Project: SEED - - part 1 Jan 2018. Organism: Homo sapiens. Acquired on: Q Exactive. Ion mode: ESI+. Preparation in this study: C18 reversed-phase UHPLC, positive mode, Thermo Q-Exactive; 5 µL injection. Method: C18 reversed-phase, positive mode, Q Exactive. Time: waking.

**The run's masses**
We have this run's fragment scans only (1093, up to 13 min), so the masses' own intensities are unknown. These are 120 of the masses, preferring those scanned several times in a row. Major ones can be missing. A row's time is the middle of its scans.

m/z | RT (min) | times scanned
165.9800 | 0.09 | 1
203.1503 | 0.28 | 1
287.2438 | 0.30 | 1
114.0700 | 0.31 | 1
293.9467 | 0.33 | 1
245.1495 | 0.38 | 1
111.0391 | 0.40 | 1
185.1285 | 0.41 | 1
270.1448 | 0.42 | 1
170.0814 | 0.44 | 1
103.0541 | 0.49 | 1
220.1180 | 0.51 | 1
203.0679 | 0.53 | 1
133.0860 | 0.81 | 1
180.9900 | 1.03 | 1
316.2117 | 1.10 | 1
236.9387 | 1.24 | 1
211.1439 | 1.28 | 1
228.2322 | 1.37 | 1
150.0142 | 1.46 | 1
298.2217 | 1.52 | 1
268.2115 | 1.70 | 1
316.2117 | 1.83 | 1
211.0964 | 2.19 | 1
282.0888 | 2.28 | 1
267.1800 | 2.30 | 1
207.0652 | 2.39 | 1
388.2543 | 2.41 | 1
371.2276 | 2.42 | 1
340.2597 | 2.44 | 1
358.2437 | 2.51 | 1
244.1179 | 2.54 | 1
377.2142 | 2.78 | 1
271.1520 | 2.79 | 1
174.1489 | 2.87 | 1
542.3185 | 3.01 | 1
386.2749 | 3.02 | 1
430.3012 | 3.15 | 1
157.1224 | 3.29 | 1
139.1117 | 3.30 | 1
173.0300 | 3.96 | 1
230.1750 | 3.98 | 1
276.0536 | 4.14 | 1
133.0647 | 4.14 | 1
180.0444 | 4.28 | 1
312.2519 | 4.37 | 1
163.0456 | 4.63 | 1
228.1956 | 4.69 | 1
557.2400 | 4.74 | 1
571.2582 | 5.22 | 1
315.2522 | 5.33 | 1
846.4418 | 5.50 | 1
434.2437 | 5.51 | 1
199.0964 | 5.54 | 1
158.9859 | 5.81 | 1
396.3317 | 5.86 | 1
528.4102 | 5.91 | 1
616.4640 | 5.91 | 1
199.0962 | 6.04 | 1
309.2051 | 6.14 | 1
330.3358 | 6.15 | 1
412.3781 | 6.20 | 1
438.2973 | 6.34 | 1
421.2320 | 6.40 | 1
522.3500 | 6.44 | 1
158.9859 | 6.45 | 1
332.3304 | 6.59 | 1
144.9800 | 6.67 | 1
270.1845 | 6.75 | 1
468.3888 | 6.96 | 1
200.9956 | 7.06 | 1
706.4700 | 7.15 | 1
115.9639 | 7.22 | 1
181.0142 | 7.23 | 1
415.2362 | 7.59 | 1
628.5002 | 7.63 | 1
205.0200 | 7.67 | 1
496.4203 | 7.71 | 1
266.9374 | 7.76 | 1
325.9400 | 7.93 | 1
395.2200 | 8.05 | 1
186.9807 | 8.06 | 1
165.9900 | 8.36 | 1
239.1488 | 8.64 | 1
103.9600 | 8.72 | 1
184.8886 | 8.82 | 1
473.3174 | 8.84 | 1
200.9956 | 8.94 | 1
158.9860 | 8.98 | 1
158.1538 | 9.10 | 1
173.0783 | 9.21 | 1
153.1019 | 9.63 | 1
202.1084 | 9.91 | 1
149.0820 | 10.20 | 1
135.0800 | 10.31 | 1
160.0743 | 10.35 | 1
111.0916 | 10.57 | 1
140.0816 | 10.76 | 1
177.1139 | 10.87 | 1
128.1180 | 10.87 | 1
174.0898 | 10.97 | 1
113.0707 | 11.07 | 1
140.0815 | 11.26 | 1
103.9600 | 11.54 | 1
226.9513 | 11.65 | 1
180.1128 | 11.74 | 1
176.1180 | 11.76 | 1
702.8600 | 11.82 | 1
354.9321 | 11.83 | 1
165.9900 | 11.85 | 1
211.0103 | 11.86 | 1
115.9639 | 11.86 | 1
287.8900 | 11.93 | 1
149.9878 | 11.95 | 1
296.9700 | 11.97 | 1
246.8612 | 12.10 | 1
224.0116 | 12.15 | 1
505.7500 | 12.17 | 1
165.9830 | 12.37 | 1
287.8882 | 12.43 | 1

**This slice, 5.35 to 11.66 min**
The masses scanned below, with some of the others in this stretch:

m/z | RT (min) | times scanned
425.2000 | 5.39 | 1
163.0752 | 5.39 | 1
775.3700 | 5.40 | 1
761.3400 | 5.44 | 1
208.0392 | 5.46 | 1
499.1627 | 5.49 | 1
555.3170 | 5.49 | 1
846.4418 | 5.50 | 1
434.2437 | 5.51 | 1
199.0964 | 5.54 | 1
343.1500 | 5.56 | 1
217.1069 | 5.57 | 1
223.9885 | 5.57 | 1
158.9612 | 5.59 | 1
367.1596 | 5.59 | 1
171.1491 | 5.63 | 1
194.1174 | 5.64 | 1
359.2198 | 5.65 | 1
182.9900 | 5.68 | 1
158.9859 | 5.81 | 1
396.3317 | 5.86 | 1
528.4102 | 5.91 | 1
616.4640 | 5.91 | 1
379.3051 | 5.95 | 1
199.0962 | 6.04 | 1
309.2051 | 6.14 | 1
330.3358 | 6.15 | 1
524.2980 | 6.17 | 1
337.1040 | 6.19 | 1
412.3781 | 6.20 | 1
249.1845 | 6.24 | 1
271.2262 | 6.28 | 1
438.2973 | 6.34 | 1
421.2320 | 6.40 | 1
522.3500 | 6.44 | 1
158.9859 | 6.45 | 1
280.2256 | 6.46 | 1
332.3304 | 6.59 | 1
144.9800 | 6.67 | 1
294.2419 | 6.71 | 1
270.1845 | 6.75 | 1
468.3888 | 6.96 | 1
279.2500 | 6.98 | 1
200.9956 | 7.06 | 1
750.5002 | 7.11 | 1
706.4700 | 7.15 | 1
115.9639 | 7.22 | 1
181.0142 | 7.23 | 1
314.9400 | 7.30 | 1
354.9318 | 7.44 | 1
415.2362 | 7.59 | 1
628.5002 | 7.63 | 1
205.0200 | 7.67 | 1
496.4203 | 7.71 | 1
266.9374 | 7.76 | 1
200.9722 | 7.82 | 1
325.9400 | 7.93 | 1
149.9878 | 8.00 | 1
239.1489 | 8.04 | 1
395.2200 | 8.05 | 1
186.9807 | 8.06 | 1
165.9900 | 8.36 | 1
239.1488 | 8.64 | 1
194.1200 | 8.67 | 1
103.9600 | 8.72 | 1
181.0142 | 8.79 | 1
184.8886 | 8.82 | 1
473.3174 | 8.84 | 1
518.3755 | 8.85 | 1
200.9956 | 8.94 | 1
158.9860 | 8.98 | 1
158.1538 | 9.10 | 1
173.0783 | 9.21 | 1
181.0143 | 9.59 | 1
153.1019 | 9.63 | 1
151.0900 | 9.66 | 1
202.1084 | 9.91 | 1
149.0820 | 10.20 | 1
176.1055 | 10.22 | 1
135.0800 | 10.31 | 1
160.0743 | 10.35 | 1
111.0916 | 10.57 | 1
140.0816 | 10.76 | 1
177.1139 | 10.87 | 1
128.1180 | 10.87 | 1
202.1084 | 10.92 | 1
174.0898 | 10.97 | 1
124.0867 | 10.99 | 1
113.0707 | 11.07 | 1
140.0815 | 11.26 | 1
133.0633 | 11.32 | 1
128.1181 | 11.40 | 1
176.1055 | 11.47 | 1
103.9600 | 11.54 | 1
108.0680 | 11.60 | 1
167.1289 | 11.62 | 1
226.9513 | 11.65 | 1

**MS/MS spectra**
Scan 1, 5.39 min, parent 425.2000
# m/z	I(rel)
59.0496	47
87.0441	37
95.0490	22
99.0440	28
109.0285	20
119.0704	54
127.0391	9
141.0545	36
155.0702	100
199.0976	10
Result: Ion formula probably C18H33O11+. Confidence 0.71.
Annotated peaks: 199.0976 C10H15O4+; 155.0702 C8H11O3+; 141.0545 C7H9O3+; 127.0391 C6H7O3+; 119.0704 C5H11O3+; 109.0285 C6H5O2+; 99.0440 C5H7O2+; 95.0490 C6H7O+; 87.0441 C4H7O2+; 59.0496 C3H7O+

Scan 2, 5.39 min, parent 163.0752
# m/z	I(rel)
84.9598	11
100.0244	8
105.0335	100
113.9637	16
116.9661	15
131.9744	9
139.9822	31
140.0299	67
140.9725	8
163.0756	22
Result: Composition C10H11O2+; not identified further.

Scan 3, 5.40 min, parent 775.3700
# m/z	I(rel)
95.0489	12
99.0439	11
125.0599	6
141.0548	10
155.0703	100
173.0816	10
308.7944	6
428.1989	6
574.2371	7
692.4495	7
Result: Fragments with one fitting formula: 155.0703 C8H11O3+, 141.0548 C7H9O3+, 125.0599 C7H9O2+. No formula scored well. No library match.

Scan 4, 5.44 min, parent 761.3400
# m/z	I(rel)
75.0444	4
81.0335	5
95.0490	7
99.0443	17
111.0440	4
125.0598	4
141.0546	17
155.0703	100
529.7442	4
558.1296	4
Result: Fragments with one fitting formula: 155.0703 C8H11O3+, 99.0443 C5H7O2+. No formula scored well. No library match.

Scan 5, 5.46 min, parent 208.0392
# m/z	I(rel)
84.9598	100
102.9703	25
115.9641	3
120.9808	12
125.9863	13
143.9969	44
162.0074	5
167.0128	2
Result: Reads as calcium adduct ion (CaC7H10N3O2+). Confidence 0.80.

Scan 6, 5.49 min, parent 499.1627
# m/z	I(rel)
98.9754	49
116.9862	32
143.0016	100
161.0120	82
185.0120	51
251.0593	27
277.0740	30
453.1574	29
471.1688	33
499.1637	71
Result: Losses from the precursor: CO to 471.1688, CH2O2 to 453.1574. Formula candidates: C23H33O8P2+ 0.10. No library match.

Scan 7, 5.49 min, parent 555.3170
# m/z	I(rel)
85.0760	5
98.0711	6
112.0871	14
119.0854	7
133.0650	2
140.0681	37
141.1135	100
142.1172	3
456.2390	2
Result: Fragments with one fitting formula: 141.1135 C6H13N4+, 119.0854 C9H11+, 98.0711 C4H8N3+, 85.0760 C4H9N2+. No formula scored well. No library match.

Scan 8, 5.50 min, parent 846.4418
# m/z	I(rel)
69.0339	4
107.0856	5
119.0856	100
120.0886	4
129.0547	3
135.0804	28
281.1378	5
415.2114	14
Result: Fragments with one fitting formula: 119.0856 C9H11+, 107.0856 C8H11+. No formula scored well. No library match.

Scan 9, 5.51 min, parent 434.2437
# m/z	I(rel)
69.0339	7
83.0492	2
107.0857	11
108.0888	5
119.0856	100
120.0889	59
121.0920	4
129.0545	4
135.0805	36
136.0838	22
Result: Formula candidates: C26H32N3O3+ 0.62. Top candidate: [M+H]+ of C26H31N3O3. Assuming C26H32N3O3+: assigned product ions: 135.0805 C9H11O+, 129.0545 C6H9O3+, 119.0856 C9H11+, 107.0857 C8H11+, 69.0339 C4H5O+. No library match.

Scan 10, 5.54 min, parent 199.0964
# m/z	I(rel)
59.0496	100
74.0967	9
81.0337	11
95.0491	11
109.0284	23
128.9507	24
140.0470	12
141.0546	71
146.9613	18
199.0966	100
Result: Composition C10H15O4+; not identified further. This scan alone may not settle the call. Confidence 0.97.
Annotated peaks: 199.0966 C10H15O4+ (precursor); 141.0546 C7H9O3+ (loss of C3H6O); 140.0470 C7H8O3+•; 109.0284 C6H5O2+ (loss of C4H10O2); 95.0491 C6H7O+; 81.0337 C5H5O+; 59.0496 C3H7O+

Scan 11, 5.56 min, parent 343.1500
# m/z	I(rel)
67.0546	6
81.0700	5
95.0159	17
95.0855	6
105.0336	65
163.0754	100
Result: Fragments with one fitting formula: 95.0855 C7H11+, 81.0700 C6H9+, 67.0546 C5H7+. Formula candidates: C16H27N2O2S2+ 0.42. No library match.

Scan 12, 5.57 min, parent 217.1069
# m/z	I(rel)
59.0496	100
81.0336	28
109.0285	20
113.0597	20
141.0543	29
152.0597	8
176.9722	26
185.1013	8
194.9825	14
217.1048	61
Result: Formula candidates: C10H17O5+ 0.53. Top candidate: [M+H]+ of C10H16O5. Assuming C10H17O5+: peaks explained: 141.0543 C7H9O3+, 113.0597 C6H9O2+, 109.0285 C6H5O2+, 81.0336 C5H5O+, 59.0496 C3H7O+. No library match.

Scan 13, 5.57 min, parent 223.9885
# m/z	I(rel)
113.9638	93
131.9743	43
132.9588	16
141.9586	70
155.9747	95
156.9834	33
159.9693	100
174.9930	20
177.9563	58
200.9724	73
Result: Reads as inorganic or metal-containing ion. Confidence 0.80.

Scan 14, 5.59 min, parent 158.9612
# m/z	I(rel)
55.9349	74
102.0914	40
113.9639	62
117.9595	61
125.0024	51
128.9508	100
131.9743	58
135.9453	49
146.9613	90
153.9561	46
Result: Reads as inorganic or metal-containing ion. Confidence 0.80.

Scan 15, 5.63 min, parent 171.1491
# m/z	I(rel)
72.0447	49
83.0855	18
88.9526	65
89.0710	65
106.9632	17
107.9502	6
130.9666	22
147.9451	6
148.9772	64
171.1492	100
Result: Composition C9H19N2O+; not identified further.

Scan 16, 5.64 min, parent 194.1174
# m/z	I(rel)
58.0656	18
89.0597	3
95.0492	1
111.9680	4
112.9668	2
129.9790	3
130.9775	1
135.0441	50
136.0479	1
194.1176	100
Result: [M]+ of C11H16NO2; best candidate, uncertain: (4-carboxyphenyl)methyl-trimethylazanium, C[N+](C)(C)Cc1ccc(C(=O)O)cc1. Confidence 0.57.
Candidates for C11H16NO2 [M]+, with the chance of each: (4-carboxyphenyl)methyl-trimethylazanium, C[N+](C)(C)Cc1ccc(C(=O)O)cc1 (0.57); (3-carboxyphenyl)methyl-trimethylazanium, C[N+](C)(C)Cc1cccc(C(=O)O)c1 (0.06); none of these (0.37)
Annotated peaks: 194.1176 C11H16NO2+ (precursor); 135.0441 C8H7O2+ (loss of C3H9N); 58.0656 C3H8N+

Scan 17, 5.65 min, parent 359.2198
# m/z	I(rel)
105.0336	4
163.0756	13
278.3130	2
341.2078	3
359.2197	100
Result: Ion formula probably C20H32NaO4+. This scan alone may not settle the call. Confidence 0.81.
Annotated peaks: 359.2197 C20H32NaO4+ (precursor); 341.2078 C20H30NaO3+ (loss of H2O); 163.0756 C10H11O2+; 105.0336 C7H5O+

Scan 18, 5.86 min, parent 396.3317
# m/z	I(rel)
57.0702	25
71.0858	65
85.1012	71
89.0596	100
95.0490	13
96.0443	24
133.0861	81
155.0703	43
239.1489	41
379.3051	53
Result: Composition C20H46NO6+; not identified further. Confidence 1.00.
Annotated peaks: 379.3051 C20H43O6+ (loss of NH3); 239.1489 C10H23O6+; 155.0703 C8H11O3+; 133.0861 C6H13O3+; 95.0490 C6H7O+; 89.0596 C4H9O2+; 85.1012 C6H13+; 71.0858 C5H11+; 57.0702 C4H9+

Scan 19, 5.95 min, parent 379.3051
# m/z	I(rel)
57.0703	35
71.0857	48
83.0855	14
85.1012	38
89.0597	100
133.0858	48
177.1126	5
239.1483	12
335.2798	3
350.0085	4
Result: [M+H]+ of C20H42O6; a weak lead is 2-[2-[2-[2-(2-decoxyethoxy)ethoxy]ethoxy]ethoxy]ethanol, CCCCCCCCCCOCCOCCOCCOCCOCCO or something close to it. Confidence 0.62. Class: Organooxygen compounds.
Annotated peaks: 239.1483 C10H23O6+; 177.1126 C8H17O4+; 133.0858 C6H13O3+; 89.0597 C4H9O2+; 85.1012 C6H13+; 83.0855 C6H11+; 71.0857 C5H11+; 57.0703 C4H9+

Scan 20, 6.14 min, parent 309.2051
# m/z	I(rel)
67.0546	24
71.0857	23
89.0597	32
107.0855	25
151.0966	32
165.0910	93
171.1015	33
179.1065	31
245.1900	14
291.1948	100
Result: Ion formula probably C18H29O4+. Confidence 0.56.
Annotated peaks: 291.1948 C18H27O3+ (loss of H2O); 245.1900 C17H25O+ (loss of CH2O2 + H2O); 179.1065 C11H15O2+; 171.1015 C9H15O3+; 165.0910 C10H13O2+; 151.0966 C6H15O4+; 107.0855 C8H11+; 71.0857 C5H11+; 67.0546 C5H7+

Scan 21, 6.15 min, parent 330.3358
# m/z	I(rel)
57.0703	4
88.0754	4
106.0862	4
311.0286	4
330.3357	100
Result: Composition C20H44NO2+; not identified further. Confidence 0.98.
Candidates, with the chance of each: 2-[hexadecyl(2-hydroxyethyl)amino]ethanol, CCCCCCCCCCCCCCCCN(CCO)CCO as [M+H]+ (0.37); eicosanoate, CCCCCCCCCCCCCCCCCCCC(=O)O as [M+NH4]+ (0.14); Methyl nonadecanoate, CCCCCCCCCCCCCCCCCCC(=O)OC as [M+NH4]+ (0.04); none of these (0.45)
Annotated peaks: 330.3357 C20H44NO2+ (precursor); 106.0862 C4H12NO2+; 88.0754 C4H10NO+; 57.0703 C4H9+

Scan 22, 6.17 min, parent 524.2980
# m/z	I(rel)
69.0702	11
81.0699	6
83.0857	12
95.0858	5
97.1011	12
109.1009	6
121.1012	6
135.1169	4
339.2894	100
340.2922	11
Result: Composition C24H47NO9P+; not identified further. Confidence 1.00.
Annotated peaks: 339.2894 C21H39O3+; 121.1012 C9H13+; 109.1009 C8H13+; 97.1011 C7H13+; 95.0858 C7H11+; 83.0857 C6H11+; 81.0699 C6H9+; 69.0702 C5H9+

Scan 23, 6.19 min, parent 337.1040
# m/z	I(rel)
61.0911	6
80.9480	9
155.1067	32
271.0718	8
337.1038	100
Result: Ion formula probably C18H18NaO5+.

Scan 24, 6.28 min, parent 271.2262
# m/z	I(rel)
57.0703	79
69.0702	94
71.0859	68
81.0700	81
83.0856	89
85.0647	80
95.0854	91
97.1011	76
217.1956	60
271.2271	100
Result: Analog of FA 16:1; mass difference +15.9949, +O. Formula C16H30O3, [M+H]+. Suggests an extra oxygen (hydroxylated or oxidized form). Treat the relationship as a lead only.
Annotated peaks: 271.2271 C16H31O3+ (precursor); 97.1011 C7H13+; 95.0854 C7H11+; 85.0647 C5H9O+; 83.0856 C6H11+; 81.0700 C6H9+; 71.0859 C5H11+; 69.0702 C5H9+; 57.0703 C4H9+

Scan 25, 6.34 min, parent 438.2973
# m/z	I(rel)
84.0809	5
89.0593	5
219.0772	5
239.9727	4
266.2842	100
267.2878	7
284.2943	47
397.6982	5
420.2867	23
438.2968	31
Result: Lipid LPE O-16:1 (C21H44NO6P, [M+H]+); chains and positions are not fixed. Confidence 0.91.
Annotated peaks: 438.2968 C21H45NO6P+ (precursor); 420.2867 C21H43NO5P+ (loss of H2O); 284.2943 C18H38NO+; 266.2842 C18H36N+; 219.0772 C9H16O4P+; 84.0809 C5H10N+

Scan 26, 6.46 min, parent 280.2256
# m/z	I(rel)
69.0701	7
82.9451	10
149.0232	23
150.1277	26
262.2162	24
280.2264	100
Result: Ion formula probably C17H30NO2+. This scan alone may not settle the call. Confidence 0.88.
Annotated peaks: 280.2264 C17H30NO2+ (precursor); 262.2162 C17H28NO+ (loss of H2O); 150.1277 C10H16N+; 69.0701 C5H9+

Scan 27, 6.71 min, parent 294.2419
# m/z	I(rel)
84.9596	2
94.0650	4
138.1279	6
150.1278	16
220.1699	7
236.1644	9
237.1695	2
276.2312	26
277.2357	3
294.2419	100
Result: C18H32NO2+; most likely C18H31NO2 as [M+H]+. No structure assigned. Confidence 0.94.
Annotated peaks: 294.2419 C18H32NO2+ (precursor); 276.2312 C18H30NO+ (loss of H2O); 236.1644 C14H22NO2+ (loss of C4H10); 220.1699 C14H22NO+ (loss of C4H10O); 150.1278 C10H16N+; 138.1279 C9H16N+; 94.0650 C6H8N+

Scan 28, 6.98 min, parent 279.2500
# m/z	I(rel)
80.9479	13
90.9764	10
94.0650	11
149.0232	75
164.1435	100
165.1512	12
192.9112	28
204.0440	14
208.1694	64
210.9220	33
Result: No formula scored well. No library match.

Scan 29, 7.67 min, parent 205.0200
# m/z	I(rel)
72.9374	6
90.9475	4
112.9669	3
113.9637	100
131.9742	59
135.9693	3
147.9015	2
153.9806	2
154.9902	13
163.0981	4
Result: Reads as inorganic or metal-containing ion. Confidence 0.80.

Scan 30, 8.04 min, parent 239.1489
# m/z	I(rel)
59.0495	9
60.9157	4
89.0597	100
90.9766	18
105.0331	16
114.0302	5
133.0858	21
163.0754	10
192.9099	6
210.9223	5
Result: C10H23O6+; most likely C10H22O6 as [M+H]+. No structure assigned. Confidence 0.98.
Annotated peaks: 133.0858 C6H13O3+; 105.0331 C7H5O+; 89.0597 C4H9O2+; 59.0495 C3H7O+

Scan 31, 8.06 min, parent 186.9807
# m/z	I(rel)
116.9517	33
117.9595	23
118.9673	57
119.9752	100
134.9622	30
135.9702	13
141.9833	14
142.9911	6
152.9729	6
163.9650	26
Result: Reads as inorganic or metal-containing ion. Confidence 0.80.

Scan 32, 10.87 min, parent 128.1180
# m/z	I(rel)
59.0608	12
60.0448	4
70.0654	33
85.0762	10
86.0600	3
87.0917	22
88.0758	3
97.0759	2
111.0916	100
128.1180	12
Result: C6H14N3+; most likely C6H13N3 as [M+H]+. No structure assigned. Confidence 0.83.
Annotated peaks: 128.1180 C6H14N3+ (precursor); 111.0916 C6H11N2+ (loss of NH3); 87.0917 C4H11N2+ (loss of C2H3N); 85.0762 C4H9N2+ (loss of C2H5N); 70.0654 C4H8N+ (loss of C2H6N2); 59.0608 C2H7N2+ (loss of C4H7N)

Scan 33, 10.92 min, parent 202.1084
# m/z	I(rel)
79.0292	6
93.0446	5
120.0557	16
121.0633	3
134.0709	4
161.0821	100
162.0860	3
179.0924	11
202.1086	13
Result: Composition C10H12N5+; not identified further. Confidence 1.00.
Annotated peaks: 202.1086 C10H12N5+ (precursor); 161.0821 C8H9N4+ (loss of C2H3N); 134.0709 C7H8N3+ (loss of C3H4N2); 120.0557 C6H6N3+ (loss of C4H6N2); 93.0446 C5H5N2+; 79.0292 C4H3N2+

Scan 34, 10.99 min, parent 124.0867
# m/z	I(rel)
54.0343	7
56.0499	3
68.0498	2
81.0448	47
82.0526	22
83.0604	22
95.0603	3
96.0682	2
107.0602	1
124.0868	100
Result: Composition C6H10N3+; not identified further. Confidence 1.00.
Annotated peaks: 124.0868 C6H10N3+ (precursor); 95.0603 C5H7N2+ (loss of CH3N); 83.0604 C4H7N2+ (loss of C2H3N); 81.0448 C4H5N2+ (loss of C2H5N); 68.0498 C4H6N+ (loss of C2H4N2); 56.0499 C3H6N+ (loss of C3H4N2); 54.0343 C3H4N+ (loss of C3H6N2)

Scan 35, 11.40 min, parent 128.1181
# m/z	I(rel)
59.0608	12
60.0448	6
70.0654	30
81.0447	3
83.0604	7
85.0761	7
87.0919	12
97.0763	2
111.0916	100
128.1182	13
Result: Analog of 1-Methylhistamine (Cn1cnc(CCN)c1); mass difference +2.0157, +H2. That gives C6H13N3 ([M+H]+). Treat the relationship as a lead only.
Annotated peaks: 128.1182 C6H14N3+ (precursor); 111.0916 C6H11N2+ (loss of NH3); 97.0763 C5H9N2+ (loss of CH5N); 83.0604 C4H7N2+ (loss of C2H7N); 70.0654 C4H8N+ (loss of C2H6N2)

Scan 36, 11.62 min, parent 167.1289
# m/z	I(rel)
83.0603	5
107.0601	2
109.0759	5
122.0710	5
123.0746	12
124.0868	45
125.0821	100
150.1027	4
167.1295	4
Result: Composition C8H15N4+; not identified further. Confidence 1.00.
Annotated peaks: 167.1295 C8H15N4+ (precursor); 150.1027 C8H12N3+ (loss of NH3); 125.0821 C5H9N4+ (loss of C3H6); 124.0868 C6H10N3+ (loss of C2H5N); 122.0710 C6H8N3+ (loss of C2H7N); 109.0759 C6H9N2+ (loss of C2H6N2); 83.0603 C4H7N2+ (loss of C4H8N2)

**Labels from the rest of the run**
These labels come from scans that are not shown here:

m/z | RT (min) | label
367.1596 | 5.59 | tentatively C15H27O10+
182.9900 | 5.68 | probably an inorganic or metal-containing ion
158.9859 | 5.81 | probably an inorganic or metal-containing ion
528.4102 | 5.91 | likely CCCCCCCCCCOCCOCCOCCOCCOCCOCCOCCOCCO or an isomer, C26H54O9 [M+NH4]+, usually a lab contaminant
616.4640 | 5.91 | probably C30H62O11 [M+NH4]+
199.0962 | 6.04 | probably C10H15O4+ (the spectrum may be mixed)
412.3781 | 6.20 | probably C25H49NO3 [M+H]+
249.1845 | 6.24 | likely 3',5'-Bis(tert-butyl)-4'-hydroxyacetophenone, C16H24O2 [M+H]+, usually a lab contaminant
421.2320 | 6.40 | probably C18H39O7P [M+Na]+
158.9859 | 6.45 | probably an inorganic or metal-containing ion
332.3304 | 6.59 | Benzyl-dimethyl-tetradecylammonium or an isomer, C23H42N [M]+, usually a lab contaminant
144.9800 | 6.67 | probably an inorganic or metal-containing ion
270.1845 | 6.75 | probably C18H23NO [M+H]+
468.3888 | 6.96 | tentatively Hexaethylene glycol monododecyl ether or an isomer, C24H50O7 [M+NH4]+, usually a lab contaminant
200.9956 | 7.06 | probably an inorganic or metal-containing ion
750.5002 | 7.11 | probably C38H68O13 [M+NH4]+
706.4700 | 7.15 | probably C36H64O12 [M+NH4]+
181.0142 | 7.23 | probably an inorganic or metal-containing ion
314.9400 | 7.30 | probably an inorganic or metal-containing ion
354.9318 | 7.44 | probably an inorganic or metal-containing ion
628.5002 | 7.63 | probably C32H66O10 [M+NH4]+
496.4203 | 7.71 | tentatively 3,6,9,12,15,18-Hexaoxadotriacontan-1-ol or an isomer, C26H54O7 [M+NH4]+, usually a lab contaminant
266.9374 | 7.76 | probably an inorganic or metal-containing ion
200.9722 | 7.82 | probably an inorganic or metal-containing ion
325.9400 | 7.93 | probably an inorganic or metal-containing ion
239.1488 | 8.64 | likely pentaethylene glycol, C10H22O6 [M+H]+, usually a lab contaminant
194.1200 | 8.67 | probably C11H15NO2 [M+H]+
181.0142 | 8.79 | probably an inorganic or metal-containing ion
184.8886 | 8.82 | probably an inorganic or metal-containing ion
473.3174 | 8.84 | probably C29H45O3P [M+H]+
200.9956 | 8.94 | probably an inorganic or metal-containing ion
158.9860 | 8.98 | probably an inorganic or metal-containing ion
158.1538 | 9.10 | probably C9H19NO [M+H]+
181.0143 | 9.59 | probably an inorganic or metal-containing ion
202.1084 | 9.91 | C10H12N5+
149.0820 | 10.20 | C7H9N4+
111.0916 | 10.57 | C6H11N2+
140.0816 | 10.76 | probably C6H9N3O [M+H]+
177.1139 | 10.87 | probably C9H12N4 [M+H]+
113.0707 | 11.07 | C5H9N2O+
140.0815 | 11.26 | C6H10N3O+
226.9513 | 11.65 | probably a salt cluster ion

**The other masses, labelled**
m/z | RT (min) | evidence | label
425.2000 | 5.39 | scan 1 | tentatively C18H33O11+
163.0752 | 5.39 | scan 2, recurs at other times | probably C10H11O2+ (perhaps background, or a peak's tail)
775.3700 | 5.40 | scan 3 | unassigned
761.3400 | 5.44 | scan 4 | unassigned
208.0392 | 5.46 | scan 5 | probably a calcium adduct ion
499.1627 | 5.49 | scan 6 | unassigned
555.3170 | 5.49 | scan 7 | unassigned
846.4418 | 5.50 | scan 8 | unassigned
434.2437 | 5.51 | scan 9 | unassigned
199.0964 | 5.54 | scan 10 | probably C10H15O4+
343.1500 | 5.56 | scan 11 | unassigned
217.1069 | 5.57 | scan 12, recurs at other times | unassigned (perhaps background, or a peak's tail)
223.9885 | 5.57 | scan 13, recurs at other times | probably an inorganic or metal-containing ion (perhaps background, or a peak's tail)
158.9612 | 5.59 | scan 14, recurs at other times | probably an inorganic or metal-containing ion (perhaps background, or a peak's tail)
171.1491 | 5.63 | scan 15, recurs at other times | probably C9H19N2O+ (perhaps background, or a peak's tail)
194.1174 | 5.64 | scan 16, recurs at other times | tentatively (4-carboxyphenyl)methyl-trimethylazanium, C11H16NO2 [M]+, usually a lab contaminant (perhaps background, or a peak's tail)
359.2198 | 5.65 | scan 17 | tentatively C20H32NaO4+
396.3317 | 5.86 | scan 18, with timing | probably [M+NH4]+ of the molecule that gives 379.3051 (C20H42O6), usually a lab contaminant
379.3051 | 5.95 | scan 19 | tentatively 2-[2-[2-[2-(2-decoxyethoxy)ethoxy]ethoxy]ethoxy]ethanol or an isomer, C20H42O6 [M+H]+, usually a lab contaminant
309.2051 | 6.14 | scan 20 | tentatively C18H29O4+
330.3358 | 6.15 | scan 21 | C20H44NO2+
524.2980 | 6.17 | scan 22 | C24H47NO9P+
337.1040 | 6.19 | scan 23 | tentatively C18H18NaO5+
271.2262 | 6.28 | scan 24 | probably C16H30O3 [M+H]+
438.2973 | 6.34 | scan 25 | LPE O-16:1, C21H44NO6P [M+H]+
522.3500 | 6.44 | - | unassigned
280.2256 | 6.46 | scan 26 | tentatively C17H30NO2+
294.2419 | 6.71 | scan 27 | probably C18H31NO2 [M+H]+
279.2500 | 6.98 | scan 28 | unassigned
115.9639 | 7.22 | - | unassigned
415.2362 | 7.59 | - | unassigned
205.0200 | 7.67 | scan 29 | probably an inorganic or metal-containing ion
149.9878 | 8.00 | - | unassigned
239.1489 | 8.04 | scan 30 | probably C10H22O6 [M+H]+
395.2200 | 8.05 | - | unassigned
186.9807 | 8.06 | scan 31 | probably an inorganic or metal-containing ion
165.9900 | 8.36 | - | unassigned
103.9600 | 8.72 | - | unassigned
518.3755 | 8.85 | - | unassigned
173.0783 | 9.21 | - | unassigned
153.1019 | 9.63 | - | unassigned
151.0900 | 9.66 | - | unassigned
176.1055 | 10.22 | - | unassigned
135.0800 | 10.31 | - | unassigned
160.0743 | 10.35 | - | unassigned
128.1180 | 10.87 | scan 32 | probably C6H13N3 [M+H]+
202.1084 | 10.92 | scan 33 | C10H12N5+
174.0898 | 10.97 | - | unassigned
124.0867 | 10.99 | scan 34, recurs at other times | C6H10N3+ (perhaps background, or a peak's tail)
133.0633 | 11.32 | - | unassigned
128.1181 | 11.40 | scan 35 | probably C6H13N3 [M+H]+
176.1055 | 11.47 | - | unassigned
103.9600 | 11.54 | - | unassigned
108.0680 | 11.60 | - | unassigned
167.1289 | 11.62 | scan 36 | C8H15N4+

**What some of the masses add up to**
- At 5.95 min, 2 masses probably come from one molecule, tentatively 2-[2-[2-[2-(2-decoxyethoxy)ethoxy]ethoxy]ethoxy]ethanol or an isomer (C20H42O6), usually a lab contaminant: 379.3051 [M+H]+ and 396.3317 [M+NH4]+.